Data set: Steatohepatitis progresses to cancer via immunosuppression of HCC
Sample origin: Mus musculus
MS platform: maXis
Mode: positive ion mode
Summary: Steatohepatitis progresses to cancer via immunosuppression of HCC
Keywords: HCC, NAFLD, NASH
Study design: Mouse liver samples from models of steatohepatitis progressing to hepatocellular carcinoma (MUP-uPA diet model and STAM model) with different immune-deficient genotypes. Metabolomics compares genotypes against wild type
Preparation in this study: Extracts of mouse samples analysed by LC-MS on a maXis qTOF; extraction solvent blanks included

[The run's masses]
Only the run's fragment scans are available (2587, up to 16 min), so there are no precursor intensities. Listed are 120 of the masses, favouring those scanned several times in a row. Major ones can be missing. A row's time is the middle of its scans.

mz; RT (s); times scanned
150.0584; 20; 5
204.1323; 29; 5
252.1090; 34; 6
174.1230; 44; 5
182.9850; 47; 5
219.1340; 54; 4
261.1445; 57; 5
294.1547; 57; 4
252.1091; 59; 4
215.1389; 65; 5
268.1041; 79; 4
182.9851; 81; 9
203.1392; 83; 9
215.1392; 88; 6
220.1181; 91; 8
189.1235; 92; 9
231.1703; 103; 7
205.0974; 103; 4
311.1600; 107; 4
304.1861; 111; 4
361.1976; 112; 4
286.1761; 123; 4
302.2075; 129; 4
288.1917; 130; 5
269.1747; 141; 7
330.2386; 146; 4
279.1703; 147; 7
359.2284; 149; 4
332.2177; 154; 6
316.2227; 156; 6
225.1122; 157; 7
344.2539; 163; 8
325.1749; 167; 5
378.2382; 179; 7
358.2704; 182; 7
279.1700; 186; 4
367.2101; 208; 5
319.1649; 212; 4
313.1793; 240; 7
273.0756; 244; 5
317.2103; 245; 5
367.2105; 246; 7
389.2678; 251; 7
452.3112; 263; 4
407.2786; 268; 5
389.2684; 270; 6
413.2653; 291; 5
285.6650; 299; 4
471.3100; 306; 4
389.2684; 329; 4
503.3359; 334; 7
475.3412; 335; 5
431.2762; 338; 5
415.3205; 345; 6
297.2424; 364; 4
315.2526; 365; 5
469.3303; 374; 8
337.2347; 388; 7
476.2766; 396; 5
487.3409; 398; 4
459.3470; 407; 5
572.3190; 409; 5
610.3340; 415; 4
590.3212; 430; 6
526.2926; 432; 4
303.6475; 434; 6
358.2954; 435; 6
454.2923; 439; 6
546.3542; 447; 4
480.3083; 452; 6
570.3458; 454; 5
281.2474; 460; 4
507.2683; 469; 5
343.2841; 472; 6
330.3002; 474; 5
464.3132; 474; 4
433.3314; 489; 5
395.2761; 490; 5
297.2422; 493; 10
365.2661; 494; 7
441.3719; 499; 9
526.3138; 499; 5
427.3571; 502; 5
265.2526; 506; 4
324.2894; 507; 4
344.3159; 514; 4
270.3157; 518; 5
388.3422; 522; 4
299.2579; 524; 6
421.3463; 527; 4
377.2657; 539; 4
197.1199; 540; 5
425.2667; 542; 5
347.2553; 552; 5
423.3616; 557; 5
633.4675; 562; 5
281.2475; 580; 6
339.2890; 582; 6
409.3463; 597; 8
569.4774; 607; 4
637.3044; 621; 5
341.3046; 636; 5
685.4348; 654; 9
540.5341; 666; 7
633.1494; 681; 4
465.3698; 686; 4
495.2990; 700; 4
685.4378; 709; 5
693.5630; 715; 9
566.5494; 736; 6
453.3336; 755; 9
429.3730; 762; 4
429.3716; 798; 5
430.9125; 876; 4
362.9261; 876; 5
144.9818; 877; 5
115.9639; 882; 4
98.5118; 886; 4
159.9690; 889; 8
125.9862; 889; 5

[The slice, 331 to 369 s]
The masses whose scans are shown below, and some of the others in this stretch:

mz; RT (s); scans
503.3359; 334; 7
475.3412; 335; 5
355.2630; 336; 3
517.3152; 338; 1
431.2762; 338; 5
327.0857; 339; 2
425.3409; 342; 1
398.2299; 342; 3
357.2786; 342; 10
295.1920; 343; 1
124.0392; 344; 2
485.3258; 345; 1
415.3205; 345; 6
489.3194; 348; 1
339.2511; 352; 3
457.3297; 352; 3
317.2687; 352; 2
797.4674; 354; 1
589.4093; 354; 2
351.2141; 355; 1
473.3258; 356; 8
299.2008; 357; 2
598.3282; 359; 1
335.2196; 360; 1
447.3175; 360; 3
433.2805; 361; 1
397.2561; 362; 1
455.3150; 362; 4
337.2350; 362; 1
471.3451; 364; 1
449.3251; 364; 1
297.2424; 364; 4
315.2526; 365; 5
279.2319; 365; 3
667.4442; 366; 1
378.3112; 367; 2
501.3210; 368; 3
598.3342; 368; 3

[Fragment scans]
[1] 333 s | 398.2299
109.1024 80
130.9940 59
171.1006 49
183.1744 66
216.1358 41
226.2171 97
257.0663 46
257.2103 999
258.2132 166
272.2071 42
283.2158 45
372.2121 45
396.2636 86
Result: Lipid: LPE 12:0 (C17H36NO7P, [M+H]+).
Fragment ions:
m/z 171.1006 C9H15O3+
m/z 183.1744 C12H23O+
m/z 226.2171 C14H28NO+
m/z 257.2103 C15H29O3+

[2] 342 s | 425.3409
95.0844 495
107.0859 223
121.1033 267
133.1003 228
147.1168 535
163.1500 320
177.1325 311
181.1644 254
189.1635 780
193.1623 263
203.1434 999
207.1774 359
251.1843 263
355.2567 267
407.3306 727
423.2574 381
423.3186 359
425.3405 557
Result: Composition C29H45O2+; not identified further.

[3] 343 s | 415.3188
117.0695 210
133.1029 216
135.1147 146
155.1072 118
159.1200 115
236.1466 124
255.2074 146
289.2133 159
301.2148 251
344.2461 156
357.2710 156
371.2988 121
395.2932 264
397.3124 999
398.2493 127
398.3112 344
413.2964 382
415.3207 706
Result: Composition C27H43O3+; not identified further. This scan alone may not settle the call. Much of the strong signal is not assigned to this ion.

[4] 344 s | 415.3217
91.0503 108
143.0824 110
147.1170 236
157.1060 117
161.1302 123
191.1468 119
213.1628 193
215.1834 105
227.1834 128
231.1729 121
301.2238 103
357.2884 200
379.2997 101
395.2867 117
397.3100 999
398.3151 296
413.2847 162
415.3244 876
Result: Mass differences fit H2O to 397.3100, 2 H2O to 379.2997. Formula candidates: C27H43O3+, score 0.87. If C27H43O3+: assigned ions: 397.3100 C27H41O2+, 379.2997 C27H39O+, 213.1628 C16H21+, 147.1170 C11H15+. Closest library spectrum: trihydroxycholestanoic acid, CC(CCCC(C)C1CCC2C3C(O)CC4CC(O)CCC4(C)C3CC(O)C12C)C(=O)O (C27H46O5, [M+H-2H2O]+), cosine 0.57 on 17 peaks; too weak to name it.

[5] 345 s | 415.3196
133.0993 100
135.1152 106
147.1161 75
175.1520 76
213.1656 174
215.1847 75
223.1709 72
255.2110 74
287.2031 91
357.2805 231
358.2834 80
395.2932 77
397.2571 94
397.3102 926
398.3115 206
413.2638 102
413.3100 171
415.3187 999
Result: Ion C27H43O3+, likely [M+H]+ of C27H42O3; structure open. Estimated probability 0.78. Likely class: Steroids and steroid derivatives.
Fragment ions:
m/z 147.1161 C11H15+
m/z 255.2110 C19H27+
m/z 357.2805 C24H37O2+ (loss of C3H6O)
m/z 397.3102 C27H41O2+ (loss of H2O)
m/z 415.3187 C27H43O3+ precursor

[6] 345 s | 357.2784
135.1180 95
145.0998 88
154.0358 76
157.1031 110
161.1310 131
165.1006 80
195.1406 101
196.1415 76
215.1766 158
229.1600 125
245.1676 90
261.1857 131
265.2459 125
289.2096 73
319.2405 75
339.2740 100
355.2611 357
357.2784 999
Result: Ion formula probably C24H37O2+.

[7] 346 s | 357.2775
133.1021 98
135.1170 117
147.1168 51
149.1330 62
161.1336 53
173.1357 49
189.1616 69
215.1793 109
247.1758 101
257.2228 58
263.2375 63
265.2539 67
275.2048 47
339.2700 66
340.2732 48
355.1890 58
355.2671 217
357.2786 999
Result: Ion formula probably C24H37O2+.

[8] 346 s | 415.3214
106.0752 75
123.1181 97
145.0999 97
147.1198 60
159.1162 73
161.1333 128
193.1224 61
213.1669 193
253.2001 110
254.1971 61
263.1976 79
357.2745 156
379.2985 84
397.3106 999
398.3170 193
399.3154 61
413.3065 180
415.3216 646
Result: Ion C27H43O3+, likely [M+H]+ of C27H42O3; structure open. Estimated probability 0.79. Likely class: Steroids and steroid derivatives.
Fragment ions:
m/z 159.1162 C12H15+
m/z 161.1333 C12H17+
m/z 193.1224 C12H17O2+
m/z 379.2985 C27H39O+ (loss of 2 H2O)
m/z 397.3106 C27H41O2+ (loss of H2O)
m/z 415.3216 C27H43O3+ precursor

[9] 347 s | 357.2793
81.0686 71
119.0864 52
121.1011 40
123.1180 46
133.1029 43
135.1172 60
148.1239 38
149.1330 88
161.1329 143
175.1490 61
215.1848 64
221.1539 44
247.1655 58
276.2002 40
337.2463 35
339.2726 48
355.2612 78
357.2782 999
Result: Composition C24H37O2+; not identified further.

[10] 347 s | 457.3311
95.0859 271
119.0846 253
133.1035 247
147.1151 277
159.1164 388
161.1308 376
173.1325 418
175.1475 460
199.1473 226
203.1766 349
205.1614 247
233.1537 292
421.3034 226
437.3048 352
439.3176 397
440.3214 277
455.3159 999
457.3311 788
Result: Composition C29H45O4+; not identified further.

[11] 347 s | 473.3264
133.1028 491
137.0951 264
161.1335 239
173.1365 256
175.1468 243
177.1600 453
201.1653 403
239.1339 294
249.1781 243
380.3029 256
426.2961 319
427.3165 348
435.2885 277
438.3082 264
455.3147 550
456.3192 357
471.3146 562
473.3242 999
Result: Composition C29H45O5+; not identified further.

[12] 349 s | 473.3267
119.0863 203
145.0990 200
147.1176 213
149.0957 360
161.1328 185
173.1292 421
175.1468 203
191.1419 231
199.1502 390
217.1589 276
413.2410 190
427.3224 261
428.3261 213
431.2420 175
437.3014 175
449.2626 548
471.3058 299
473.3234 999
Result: Mass differences fit CH2O2 to 427.3224. Low-mass fragments fit 161.1328 C12H17+, 147.1176 C11H15+, 119.0863 C9H11+.

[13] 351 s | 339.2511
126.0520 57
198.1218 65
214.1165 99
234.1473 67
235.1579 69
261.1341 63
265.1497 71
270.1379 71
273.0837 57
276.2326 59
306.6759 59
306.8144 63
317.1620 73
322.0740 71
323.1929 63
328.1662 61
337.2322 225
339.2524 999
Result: Ion formula probably C20H35O4+. This scan alone may not settle the call.

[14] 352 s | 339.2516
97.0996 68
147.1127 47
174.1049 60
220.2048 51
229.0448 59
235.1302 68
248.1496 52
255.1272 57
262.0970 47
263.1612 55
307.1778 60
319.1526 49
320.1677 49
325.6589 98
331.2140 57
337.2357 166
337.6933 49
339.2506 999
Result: Low-mass fragments fit 147.1127 C6H15N2O2+.

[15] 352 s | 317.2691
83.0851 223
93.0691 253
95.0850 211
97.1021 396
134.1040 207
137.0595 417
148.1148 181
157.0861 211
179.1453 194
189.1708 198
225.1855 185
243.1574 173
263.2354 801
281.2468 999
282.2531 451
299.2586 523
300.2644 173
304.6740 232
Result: Composition C18H37O4+; not identified further.

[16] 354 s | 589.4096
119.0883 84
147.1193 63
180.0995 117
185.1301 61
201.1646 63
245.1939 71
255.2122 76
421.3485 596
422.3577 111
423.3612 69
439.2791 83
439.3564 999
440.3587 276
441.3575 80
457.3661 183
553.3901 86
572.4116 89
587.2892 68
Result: Ion C35H57O7+, likely [M+H]+ of C35H56O7; structure open. Estimated probability 0.71.
Fragment ions:
m/z 201.1646 C15H21+
m/z 421.3485 C30H45O+
m/z 423.3612 C30H47O+
m/z 439.3564 C30H47O2+
m/z 441.3575 C26H49O5+
m/z 457.3661 C30H49O3+
m/z 553.3901 C35H53O5+ (loss of 2 H2O)

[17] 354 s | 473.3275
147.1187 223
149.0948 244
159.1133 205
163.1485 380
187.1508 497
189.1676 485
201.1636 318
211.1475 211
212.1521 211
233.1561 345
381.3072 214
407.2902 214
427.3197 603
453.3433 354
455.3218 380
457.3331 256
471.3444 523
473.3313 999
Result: Low-mass fragments fit 163.1485 C12H19+.

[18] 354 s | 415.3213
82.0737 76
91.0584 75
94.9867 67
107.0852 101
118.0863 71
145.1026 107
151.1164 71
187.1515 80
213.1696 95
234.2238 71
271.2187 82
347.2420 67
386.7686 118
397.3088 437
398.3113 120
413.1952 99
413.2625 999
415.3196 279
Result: Ion formula probably C27H43O3+.

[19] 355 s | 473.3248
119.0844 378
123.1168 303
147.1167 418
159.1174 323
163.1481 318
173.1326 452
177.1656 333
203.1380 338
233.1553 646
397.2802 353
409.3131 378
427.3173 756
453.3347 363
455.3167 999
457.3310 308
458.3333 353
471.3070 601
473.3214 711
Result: Low-mass fragments fit 173.1326 C13H17+, 163.1481 C12H19+, 159.1174 C12H15+, 147.1167 C11H15+, 123.1168 C9H15+.

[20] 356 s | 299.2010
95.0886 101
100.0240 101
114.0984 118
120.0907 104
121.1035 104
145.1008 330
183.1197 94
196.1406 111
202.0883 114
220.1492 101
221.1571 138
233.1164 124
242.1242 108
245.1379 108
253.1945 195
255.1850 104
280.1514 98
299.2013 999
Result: Mass differences fit CH2O2 to 253.1945. Low-mass fragments fit 145.1008 C11H13+.

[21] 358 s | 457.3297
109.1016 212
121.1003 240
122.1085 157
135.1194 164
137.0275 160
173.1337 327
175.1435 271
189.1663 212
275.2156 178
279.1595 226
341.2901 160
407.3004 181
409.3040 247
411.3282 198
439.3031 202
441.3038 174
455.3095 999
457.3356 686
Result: Low-mass fragments fit 121.1003 C9H13+, 109.1016 C8H13+.

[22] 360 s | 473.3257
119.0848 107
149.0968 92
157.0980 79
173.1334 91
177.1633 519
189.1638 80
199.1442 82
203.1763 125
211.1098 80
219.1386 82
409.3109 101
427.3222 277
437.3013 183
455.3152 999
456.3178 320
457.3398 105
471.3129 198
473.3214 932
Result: Mass differences fit H2O to 455.3152, CH2O2 + H2O to 409.3109. Low-mass fragments fit 173.1334 C13H17+, 149.0968 C10H13O+, 119.0848 C9H11+.

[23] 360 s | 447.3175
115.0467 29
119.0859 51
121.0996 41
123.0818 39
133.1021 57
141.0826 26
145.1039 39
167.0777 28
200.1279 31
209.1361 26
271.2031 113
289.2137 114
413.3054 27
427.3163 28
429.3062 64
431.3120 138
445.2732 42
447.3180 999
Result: Mass differences fit H2O to 429.3062. Low-mass fragments fit 119.0859 C9H11+.

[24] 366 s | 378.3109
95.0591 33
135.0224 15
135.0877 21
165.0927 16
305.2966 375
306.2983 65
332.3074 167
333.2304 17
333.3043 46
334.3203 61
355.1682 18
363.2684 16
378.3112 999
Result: Ion C22H40N3O2+, likely [M+H]+ of C22H39N3O2; structure open. Estimated probability 0.93. Likely class: Carboxylic acids and derivatives.
Candidates for C22H39N3O2 [M+H]+, with the chance of each:
CCCCCCCCCCCCCCCC1NC(C(=O)O)Cc2[nH]cnc21 (in silico): 0.19
none of these: 0.81
Fragment ions:
m/z 305.2966 C20H37N2+ (loss of C2H3NO2)
m/z 332.3074 C21H38N3+ (loss of CH2O2)
m/z 334.3203 C21H40N3+ (loss of CO2)
m/z 378.3112 C22H40N3O2+ precursor

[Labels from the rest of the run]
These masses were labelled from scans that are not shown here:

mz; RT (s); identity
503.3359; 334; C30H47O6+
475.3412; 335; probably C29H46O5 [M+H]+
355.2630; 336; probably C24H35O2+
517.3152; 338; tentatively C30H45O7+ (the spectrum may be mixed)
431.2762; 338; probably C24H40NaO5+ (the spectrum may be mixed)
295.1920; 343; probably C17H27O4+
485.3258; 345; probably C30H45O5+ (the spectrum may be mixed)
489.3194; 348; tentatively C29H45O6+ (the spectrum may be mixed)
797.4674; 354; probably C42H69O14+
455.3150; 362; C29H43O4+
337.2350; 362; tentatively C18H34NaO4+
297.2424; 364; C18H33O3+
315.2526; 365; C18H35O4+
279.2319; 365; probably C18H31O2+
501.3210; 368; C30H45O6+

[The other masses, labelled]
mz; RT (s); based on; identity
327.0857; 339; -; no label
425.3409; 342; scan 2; probably C29H45O2+
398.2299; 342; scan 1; LPE 12:0, C17H36NO7P [M+H]+
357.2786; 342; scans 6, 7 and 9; tentatively C24H37O2+
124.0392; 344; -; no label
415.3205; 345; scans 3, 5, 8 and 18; probably C27H42O3 [M+H]+
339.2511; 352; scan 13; tentatively C20H35O4+
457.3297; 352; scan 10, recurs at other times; probably C29H45O4+ (perhaps background, or a peak's tail)
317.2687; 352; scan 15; probably C18H37O4+
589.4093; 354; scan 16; probably C35H56O7 [M+H]+
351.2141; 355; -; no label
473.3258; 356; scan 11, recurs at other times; probably C29H45O5+ (perhaps background, or a peak's tail)
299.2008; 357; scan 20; no label
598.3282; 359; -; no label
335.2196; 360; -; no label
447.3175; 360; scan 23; no label
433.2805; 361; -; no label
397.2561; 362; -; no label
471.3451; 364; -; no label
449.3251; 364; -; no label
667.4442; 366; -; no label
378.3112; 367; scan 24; probably C22H39N3O2 [M+H]+
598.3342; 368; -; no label